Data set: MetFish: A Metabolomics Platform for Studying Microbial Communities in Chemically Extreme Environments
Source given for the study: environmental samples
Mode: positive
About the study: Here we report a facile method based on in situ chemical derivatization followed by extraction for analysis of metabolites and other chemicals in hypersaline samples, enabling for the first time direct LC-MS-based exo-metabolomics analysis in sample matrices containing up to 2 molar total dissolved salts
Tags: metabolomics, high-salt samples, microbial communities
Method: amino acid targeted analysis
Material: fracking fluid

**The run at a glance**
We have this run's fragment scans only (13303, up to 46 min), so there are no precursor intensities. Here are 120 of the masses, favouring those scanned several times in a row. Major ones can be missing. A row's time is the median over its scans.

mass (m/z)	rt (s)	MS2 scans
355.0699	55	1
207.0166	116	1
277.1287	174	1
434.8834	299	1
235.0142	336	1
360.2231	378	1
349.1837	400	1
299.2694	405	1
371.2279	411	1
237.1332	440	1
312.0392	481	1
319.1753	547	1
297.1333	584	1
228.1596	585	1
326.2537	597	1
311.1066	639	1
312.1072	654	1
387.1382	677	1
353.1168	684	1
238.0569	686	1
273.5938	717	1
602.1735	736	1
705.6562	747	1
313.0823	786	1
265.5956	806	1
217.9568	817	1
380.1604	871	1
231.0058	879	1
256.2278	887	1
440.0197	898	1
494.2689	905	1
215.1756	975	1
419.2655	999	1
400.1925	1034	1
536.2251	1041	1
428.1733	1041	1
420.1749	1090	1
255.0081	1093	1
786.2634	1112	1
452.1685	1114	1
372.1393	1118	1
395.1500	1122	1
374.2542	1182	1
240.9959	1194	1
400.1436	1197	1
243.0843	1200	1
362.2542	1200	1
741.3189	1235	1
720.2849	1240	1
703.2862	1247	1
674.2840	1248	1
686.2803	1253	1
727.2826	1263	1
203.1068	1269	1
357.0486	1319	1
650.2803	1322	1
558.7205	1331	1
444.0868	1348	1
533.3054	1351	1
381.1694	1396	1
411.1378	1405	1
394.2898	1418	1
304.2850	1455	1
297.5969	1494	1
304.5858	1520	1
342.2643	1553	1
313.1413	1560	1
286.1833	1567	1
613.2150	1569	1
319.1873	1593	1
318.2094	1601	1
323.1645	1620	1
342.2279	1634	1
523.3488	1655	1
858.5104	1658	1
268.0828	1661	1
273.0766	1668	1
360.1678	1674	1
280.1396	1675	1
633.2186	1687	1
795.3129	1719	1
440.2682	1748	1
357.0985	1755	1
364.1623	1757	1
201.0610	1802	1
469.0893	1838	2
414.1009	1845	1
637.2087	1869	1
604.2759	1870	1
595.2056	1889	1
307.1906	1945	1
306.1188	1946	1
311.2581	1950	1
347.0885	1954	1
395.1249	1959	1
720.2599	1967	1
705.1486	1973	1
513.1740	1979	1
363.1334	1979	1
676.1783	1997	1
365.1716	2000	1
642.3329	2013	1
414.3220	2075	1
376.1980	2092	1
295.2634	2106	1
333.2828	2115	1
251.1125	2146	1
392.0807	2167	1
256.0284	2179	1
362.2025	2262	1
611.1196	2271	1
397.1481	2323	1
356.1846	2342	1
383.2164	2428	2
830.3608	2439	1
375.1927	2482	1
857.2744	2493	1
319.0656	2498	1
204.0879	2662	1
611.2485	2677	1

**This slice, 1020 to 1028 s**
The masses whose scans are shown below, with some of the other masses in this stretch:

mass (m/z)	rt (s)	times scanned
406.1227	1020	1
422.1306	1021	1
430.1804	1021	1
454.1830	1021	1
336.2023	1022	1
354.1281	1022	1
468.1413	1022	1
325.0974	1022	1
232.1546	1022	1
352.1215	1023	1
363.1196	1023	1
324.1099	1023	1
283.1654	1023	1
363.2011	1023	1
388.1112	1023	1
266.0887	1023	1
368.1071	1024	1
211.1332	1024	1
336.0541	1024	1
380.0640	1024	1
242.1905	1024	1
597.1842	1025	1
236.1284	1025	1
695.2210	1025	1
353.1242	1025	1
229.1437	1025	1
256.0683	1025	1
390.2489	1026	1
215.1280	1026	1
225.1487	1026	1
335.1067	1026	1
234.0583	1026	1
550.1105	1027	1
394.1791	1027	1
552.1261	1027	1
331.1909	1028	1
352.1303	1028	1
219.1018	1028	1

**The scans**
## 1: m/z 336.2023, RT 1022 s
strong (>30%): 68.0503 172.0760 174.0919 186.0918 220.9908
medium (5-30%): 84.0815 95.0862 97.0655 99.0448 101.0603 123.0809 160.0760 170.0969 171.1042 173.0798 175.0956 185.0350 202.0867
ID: Ion formula probably C15H30NO7+. Another ion of the same compound would help confirm this.
Fragment ions:
  172.0760 = C11H10NO+
  160.0760 = C10H10NO+
  123.0809 = C8H11O+
  101.0603 = C5H9O2+
  99.0448 = C5H7O2+
  97.0655 = C6H9O+
  95.0862 = C7H11+
  84.0815 = C5H10N+
  68.0503 = C4H6N+

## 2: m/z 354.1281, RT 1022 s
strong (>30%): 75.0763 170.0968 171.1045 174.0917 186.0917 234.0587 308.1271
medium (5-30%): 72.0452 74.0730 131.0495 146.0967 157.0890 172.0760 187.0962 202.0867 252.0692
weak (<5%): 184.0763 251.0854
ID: Ion C19H20N3O2S+, likely [M+H]+ of C19H19N3O2S; structure open.
Ranked candidates for C19H19N3O2S [M+H]+:
  CN(C)c1cccc2c(S(=O)(=O)NN=Cc3ccccc3)cccc12: 0.22
  something else: 0.78
Fragment ions:
  251.0854 = C12H15N2O2S+
  234.0587 = C12H12NO2S+
  202.0867 = C12H12NO2+
  186.0917 = C12H12NO+
  184.0763 = C12H10NO+
  172.0760 = C11H10NO+
  157.0890 = C11H11N+•
  146.0967 = C10H12N+
  131.0495 = C9H7O+
  72.0452 = C3H6NO+

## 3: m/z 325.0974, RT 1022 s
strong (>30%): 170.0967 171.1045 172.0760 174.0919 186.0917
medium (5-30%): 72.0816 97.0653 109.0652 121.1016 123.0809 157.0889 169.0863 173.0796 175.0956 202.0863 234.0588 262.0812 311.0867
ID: Likely calcium adduct ion: CaC15H20NO3Na+.

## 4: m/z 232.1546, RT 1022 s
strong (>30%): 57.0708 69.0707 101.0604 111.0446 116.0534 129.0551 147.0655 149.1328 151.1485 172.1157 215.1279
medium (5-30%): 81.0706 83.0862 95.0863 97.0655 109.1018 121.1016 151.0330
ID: Ion C11H22NO4+, likely [M+NH4]+ of C11H18O4; structure open.
Ranked candidates for C11H18O4 [M+NH4]+:
  3,3-dimethyl-1,5-dioxacycloundecane-6,11-dione, CC1(C)COC(=O)CCCCC(=O)OC1: 0.30
  1,7-dioxacyclotridecane-8,13-dione, O=C1CCCCC(=O)OCCCCCO1: 0.10
  2-butyl-1,3-dioxonane-4,9-dione, CCCCC1OC(=O)CCCCC(=O)O1: 0.04
  2-tert-butyl-1,3-dioxonane-4,9-dione, CC(C)(C)C1OC(=O)CCCCC(=O)O1: 0.04
  something else: 0.52
Fragment ions:
  215.1279 = C11H19O4+ (NH3 lost)
  147.0655 = C6H11O4+ (C5H11N lost)
  129.0551 = C6H9O3+
  121.1016 = C9H13+
  111.0446 = C6H7O2+
  109.1018 = C8H13+
  101.0604 = C5H9O2+
  97.0655 = C6H9O+
  95.0863 = C7H11+
  83.0862 = C6H11+
  81.0706 = C6H9+
  69.0707 = C5H9+
  57.0708 = C4H9+

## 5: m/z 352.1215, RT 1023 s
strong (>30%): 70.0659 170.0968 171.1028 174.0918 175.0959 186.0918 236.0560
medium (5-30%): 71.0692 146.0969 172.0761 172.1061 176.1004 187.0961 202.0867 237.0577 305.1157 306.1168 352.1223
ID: Precursor loses CH2O2 to 306.1168. Low-mass fragments fit 146.0969 C10H12N+, 70.0659 C4H8N+. Often a marker: 70.0659 (proline immonium); isomers are possible. No formula scored well. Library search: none.

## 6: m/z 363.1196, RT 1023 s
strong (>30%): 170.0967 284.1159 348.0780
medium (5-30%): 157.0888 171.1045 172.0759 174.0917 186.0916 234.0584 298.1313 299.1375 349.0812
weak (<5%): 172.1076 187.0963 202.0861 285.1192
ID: Ion formula probably C17H20N3O4S+. What was isolated is the M+1 isotope of that ion.

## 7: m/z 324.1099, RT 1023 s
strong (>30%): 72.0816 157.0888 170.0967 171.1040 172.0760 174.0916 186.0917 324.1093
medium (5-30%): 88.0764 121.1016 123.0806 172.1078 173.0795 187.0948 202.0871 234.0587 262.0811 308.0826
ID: Low-mass fragments fit 121.1016 C9H13+, 88.0764 C4H10NO+, 72.0816 C4H10N+. No formula scored well. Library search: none.

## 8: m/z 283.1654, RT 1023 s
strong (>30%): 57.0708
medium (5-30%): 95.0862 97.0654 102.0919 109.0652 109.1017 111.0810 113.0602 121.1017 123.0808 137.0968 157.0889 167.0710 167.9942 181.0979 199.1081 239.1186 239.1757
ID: Precursor loses CO2 to 239.1757. Tentative formulas, best first: C14H23N2O4+, score 0.66. Top candidate: [M+H]+ of C14H22N2O4. If C14H23N2O4+: fragment formulas: 239.1757 C13H23N2O2+, 199.1081 C9H15N2O3+, 181.0979 C9H13N2O2+, 167.0710 C9H11O3+, 137.0968 C9H13O+, 123.0808 C8H11O+, 121.1017 C9H13+, 113.0602 C6H9O2+, 111.0810 C7H11O+, 109.1017 C8H13+, 109.0652 C7H9O+, 102.0919 C5H12NO+, 97.0654 C6H9O+, 95.0862 C7H11+, 57.0708 C4H9+. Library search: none.

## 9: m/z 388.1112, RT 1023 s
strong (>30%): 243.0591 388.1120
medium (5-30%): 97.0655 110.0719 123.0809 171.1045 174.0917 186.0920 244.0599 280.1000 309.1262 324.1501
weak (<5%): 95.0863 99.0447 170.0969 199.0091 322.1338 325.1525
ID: Low-mass fragments fit 123.0809 C8H11O+, 110.0719 C5H8N3+, 99.0447 C5H7O2+, 97.0655 C6H9O+, 95.0863 C7H11+. Often a marker: 110.0719 (histidine immonium); isomers are possible. Tentative formulas, best first: C14H22N5O4S2+, score 0.16. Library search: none.

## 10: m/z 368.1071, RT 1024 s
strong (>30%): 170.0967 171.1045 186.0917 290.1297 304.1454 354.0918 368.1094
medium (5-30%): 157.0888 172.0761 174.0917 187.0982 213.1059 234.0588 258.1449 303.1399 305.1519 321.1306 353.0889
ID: Tentative formulas, best first: C19H18N3O3S+, score 0.62. Top candidate: [M+H]+ of C19H17N3O3S. If C19H18N3O3S+: assigned ions: 354.0918 C18H16N3O3S+, 304.1454 C19H18N3O+, 290.1297 C18H16N3O+, 234.0588 C12H12NO2S+, 186.0917 C12H12NO+, 172.0761 C11H10NO+. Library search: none.

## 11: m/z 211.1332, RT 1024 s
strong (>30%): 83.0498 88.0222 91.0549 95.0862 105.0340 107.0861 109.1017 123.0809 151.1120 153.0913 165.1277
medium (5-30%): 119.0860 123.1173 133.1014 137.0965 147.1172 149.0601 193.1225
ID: Composition C12H19O3+; not identified further.
Fragment ions:
  193.1225 = C12H17O2+ (H2O lost)
  165.1277 = C11H17O+ (CH2O2 lost)
  153.0913 = C9H13O2+ (C3H6O lost)
  151.1120 = C10H15O+ (C2H4O2 lost)
  149.0601 = C9H9O2+
  147.1172 = C11H15+ (CH2O2 + H2O lost)
  137.0965 = C9H13O+ (C3H6O2 lost)
  133.1014 = C10H13+ (C2H6O3 lost)
  123.1173 = C9H15+ (C3H4O3 lost)
  123.0809 = C8H11O+ (C4H8O2 lost)
  119.0860 = C9H11+ (C3H8O3 lost)
  109.1017 = C8H13+
  107.0861 = C8H11+
  105.0340 = C7H5O+
  95.0862 = C7H11+
  91.0549 = C7H7+
  83.0498 = C5H7O+

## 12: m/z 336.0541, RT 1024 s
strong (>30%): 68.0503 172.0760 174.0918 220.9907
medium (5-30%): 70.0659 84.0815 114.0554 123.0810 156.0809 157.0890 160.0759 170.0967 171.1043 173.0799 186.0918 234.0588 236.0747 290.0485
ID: Formula C15H13NO6S ([M+H]+), rings plus double bonds: 10. No structure assigned.
Fragment ions:
  290.0485 = C14H12NO4S+ (CH2O2 lost)
  236.0747 = C12H14NO2S+ (C3O4 lost)
  234.0588 = C12H12NO2S+
  186.0918 = C12H12NO+
  172.0760 = C11H10NO+
  160.0759 = C10H10NO+
  157.0890 = C11H11N+•
  156.0809 = C11H10N+
  114.0554 = C5H8NO2+
  70.0659 = C4H8N+
  68.0503 = C4H6N+

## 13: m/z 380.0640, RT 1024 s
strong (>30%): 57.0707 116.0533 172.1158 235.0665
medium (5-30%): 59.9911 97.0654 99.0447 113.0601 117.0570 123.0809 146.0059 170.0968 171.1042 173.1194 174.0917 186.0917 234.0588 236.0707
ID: Low-mass fragments fit 123.0809 C8H11O+, 113.0601 C6H9O2+, 99.0447 C5H7O2+, 97.0654 C6H9O+, 57.0707 C4H9+. Tentative formulas, best first: C17H18NO5S2+, score 0.14. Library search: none.

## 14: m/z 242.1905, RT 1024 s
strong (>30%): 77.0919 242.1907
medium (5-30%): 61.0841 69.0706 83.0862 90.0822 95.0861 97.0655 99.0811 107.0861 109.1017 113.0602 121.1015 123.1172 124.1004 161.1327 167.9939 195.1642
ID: Low-mass fragments fit 161.1327 C12H17+, 123.1172 C9H15+, 121.1015 C9H13+, 109.1017 C8H13+, 107.0861 C8H11+, 95.0861 C7H11+, 83.0862 C6H11+, 69.0706 C5H9+. No formula scored well. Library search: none.

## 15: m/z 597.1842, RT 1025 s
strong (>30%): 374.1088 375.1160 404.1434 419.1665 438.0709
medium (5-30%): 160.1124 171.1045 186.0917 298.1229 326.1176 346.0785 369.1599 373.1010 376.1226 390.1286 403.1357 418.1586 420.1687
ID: Low-mass fragments fit 160.1124 C11H14N+. No formula scored well. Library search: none.

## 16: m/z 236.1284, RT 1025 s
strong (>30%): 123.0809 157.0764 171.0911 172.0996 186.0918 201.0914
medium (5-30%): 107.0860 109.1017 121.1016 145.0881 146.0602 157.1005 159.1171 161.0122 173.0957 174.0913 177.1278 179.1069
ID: Ion formula probably C13H18NO3+.

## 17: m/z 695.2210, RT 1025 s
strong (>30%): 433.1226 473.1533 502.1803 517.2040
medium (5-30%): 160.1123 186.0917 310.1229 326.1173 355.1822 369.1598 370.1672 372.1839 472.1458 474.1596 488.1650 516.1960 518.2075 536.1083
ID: Low-mass fragments fit 160.1123 C11H14N+. No formula scored well. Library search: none.

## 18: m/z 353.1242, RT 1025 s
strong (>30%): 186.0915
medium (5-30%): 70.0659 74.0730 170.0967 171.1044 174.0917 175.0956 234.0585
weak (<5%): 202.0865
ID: Low-mass fragments fit 70.0659 C4H8N+. No formula scored well. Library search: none.

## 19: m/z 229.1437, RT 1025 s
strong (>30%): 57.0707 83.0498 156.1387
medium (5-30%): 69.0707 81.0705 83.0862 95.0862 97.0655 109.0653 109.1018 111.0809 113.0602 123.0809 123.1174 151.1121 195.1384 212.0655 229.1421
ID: Ion C12H21O4+, likely [M+H]+ of C12H20O4; structure open.
Fragment ions:
  229.1421 = C12H21O4+ precursor
  151.1121 = C10H15O+ (C2H6O3 lost)
  123.1174 = C9H15+
  123.0809 = C8H11O+
  113.0602 = C6H9O2+
  111.0809 = C7H11O+
  109.1018 = C8H13+
  109.0653 = C7H9O+
  97.0655 = C6H9O+
  95.0862 = C7H11+
  83.0862 = C6H11+
  83.0498 = C5H7O+
  81.0705 = C6H9+
  69.0707 = C5H9+
  57.0707 = C4H9+

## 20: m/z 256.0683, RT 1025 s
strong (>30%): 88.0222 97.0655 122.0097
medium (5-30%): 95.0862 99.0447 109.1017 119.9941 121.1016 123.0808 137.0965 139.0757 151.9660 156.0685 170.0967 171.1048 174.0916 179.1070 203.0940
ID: Low-mass fragments fit 99.0447 C5H7O2+, 97.0655 C6H9O+. No formula scored well. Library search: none.

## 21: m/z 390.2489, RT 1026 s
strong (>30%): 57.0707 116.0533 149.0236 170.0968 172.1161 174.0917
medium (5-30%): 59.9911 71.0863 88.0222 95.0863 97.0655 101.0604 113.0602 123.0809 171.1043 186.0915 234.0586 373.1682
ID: Low-mass fragments fit 123.0809 C8H11O+, 113.0602 C6H9O2+, 101.0604 C5H9O2+, 97.0655 C6H9O+, 95.0863 C7H11+, 71.0863 C5H11+, 57.0707 C4H9+. No formula scored well. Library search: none.

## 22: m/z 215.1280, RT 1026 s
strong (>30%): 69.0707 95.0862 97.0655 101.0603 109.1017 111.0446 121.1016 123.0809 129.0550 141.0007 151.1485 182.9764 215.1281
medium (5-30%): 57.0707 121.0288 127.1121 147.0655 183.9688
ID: Ion C11H19O4+, likely [M+H]+ of C11H18O4; structure open.
Ranked candidates for C11H18O4 [M+H]+:
  6-(3-methylbut-2-enoxy)-6-oxohexanoic acid, CC(C)=CCOC(=O)CCCCC(=O)O: 0.19
  3,3-dimethyl-1,5-dioxacycloundecane-6,11-dione, CC1(C)COC(=O)CCCCC(=O)OC1: 0.07
  C=CCCCOC(=O)CCCCC(=O)O (in silico): 0.06
  something else: 0.68
Fragment ions:
  215.1281 = C11H19O4+ precursor
  147.0655 = C6H11O4+ (C5H8 lost)
  129.0550 = C6H9O3+ (C5H10O lost)
  127.1121 = C8H15O+ (C3H4O3 lost)
  123.0809 = C8H11O+ (C3H8O3 lost)
  121.1016 = C9H13+ (C2H6O4 lost)
  111.0446 = C6H7O2+
  109.1017 = C8H13+
  101.0603 = C5H9O2+
  97.0655 = C6H9O+
  95.0862 = C7H11+
  69.0707 = C5H9+
  57.0707 = C4H9+

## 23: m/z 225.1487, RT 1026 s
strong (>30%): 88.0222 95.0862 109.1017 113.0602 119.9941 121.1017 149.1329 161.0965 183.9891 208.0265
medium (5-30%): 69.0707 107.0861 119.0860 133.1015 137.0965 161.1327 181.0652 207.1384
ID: Ion C13H21O3+, likely [M+H]+ of C13H20O3; structure open.
Ranked candidates for C13H20O3 [M+H]+:
  Furfuryl octanoate, CCCCCCCC(=O)OCc1ccco1: 0.16
  something else: 0.84
Fragment ions:
  207.1384 = C13H19O2+ (H2O lost)
  161.1327 = C12H17+ (CH2O2 + H2O lost)
  161.0965 = C11H13O+
  149.1329 = C11H17+ (C2H4O3 lost)
  137.0965 = C9H13O+ (C4H8O2 lost)
  133.1015 = C10H13+ (C3H8O3 lost)
  121.1017 = C9H13+
  119.0860 = C9H11+
  113.0602 = C6H9O2+
  109.1017 = C8H13+
  107.0861 = C8H11+
  95.0862 = C7H11+
  69.0707 = C5H9+

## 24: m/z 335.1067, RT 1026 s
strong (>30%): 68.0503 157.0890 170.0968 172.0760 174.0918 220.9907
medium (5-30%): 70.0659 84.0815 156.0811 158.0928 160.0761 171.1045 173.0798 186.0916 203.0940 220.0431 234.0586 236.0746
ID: Ion C16H19N2O4S+, likely [M+H]+ of C16H18N2O4S; structure open.
Ranked candidates for C16H18N2O4S [M+H]+:
  Cc1cc(COS(=O)(=O)N2CCCC2C=O)c2ccccc2n1: 0.10
  CCOC(=O)C1=C(C)NC(SCC(=O)O)=NC1c1ccccc1: 0.04
  O=C1CCc2c(cccc2C(CCCO)C2SC(=O)NC2=O)N1: 0.03
  something else: 0.83
Fragment ions:
  236.0746 = C12H14NO2S+ (C4H5NO2 lost)
  234.0586 = C12H12NO2S+
  220.0431 = C11H10NO2S+
  186.0916 = C12H12NO+
  172.0760 = C11H10NO+
  160.0761 = C10H10NO+
  157.0890 = C11H11N+•
  156.0811 = C11H10N+
  84.0815 = C5H10N+
  70.0659 = C4H8N+
  68.0503 = C4H6N+

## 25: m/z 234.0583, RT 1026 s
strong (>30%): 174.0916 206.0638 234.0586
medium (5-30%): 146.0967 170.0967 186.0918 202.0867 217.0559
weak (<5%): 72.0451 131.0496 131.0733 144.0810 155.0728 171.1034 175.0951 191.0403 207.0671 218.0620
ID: Ion formula probably C12H12NO2S+. Possibly formed in the source.
Fragment ions:
  234.0586 = C12H12NO2S+ precursor
  217.0559 = C12H11NOS+•
  206.0638 = C11H12NOS+ (CO lost)
  202.0867 = C12H12NO2+ (S lost)
  186.0918 = C12H12NO+ (OS lost)
  146.0967 = C10H12N+ (C2O2S lost)
  144.0810 = C10H10N+ (C2H2O2S lost)
  131.0496 = C9H7O+
  72.0451 = C3H6NO+

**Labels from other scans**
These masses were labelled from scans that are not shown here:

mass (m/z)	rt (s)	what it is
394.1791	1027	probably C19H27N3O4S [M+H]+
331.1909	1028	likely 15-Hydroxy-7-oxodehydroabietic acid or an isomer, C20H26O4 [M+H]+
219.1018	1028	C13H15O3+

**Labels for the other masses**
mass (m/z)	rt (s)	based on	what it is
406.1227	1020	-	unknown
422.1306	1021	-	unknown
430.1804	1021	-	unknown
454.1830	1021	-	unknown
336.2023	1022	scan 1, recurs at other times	tentatively C15H30NO7+ (perhaps background, or a peak's tail)
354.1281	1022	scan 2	probably C19H19N3O2S [M+H]+
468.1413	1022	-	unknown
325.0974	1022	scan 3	probably a calcium adduct ion
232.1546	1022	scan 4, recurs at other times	probably C11H18O4 [M+NH4]+ (perhaps background, or a peak's tail)
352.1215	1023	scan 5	unknown
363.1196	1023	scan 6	perhaps an isotope peak of C17H20N3O4S+
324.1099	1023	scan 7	unknown
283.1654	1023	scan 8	unknown
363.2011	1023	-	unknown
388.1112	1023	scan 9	unknown
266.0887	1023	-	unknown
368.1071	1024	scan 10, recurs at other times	unknown (perhaps background, or a peak's tail)
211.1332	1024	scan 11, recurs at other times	C12H19O3+ (perhaps background, or a peak's tail)
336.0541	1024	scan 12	probably C15H13NO6S [M+H]+
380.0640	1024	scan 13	unknown
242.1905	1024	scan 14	unknown
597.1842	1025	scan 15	unknown
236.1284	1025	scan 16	tentatively C13H18NO3+
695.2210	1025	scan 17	unknown
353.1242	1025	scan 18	unknown
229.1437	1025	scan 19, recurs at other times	probably C12H20O4 [M+H]+ (perhaps background, or a peak's tail)
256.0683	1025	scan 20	unknown
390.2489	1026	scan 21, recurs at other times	unknown (perhaps background, or a peak's tail)
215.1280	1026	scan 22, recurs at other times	probably C11H18O4 [M+H]+ (perhaps background, or a peak's tail)
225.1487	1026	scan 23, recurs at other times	probably C13H20O3 [M+H]+ (perhaps background, or a peak's tail)
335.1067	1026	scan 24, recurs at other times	probably C16H18N2O4S [M+H]+ (perhaps background, or a peak's tail)
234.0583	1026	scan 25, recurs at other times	tentatively C12H12NO2S+ (perhaps background, or a peak's tail)
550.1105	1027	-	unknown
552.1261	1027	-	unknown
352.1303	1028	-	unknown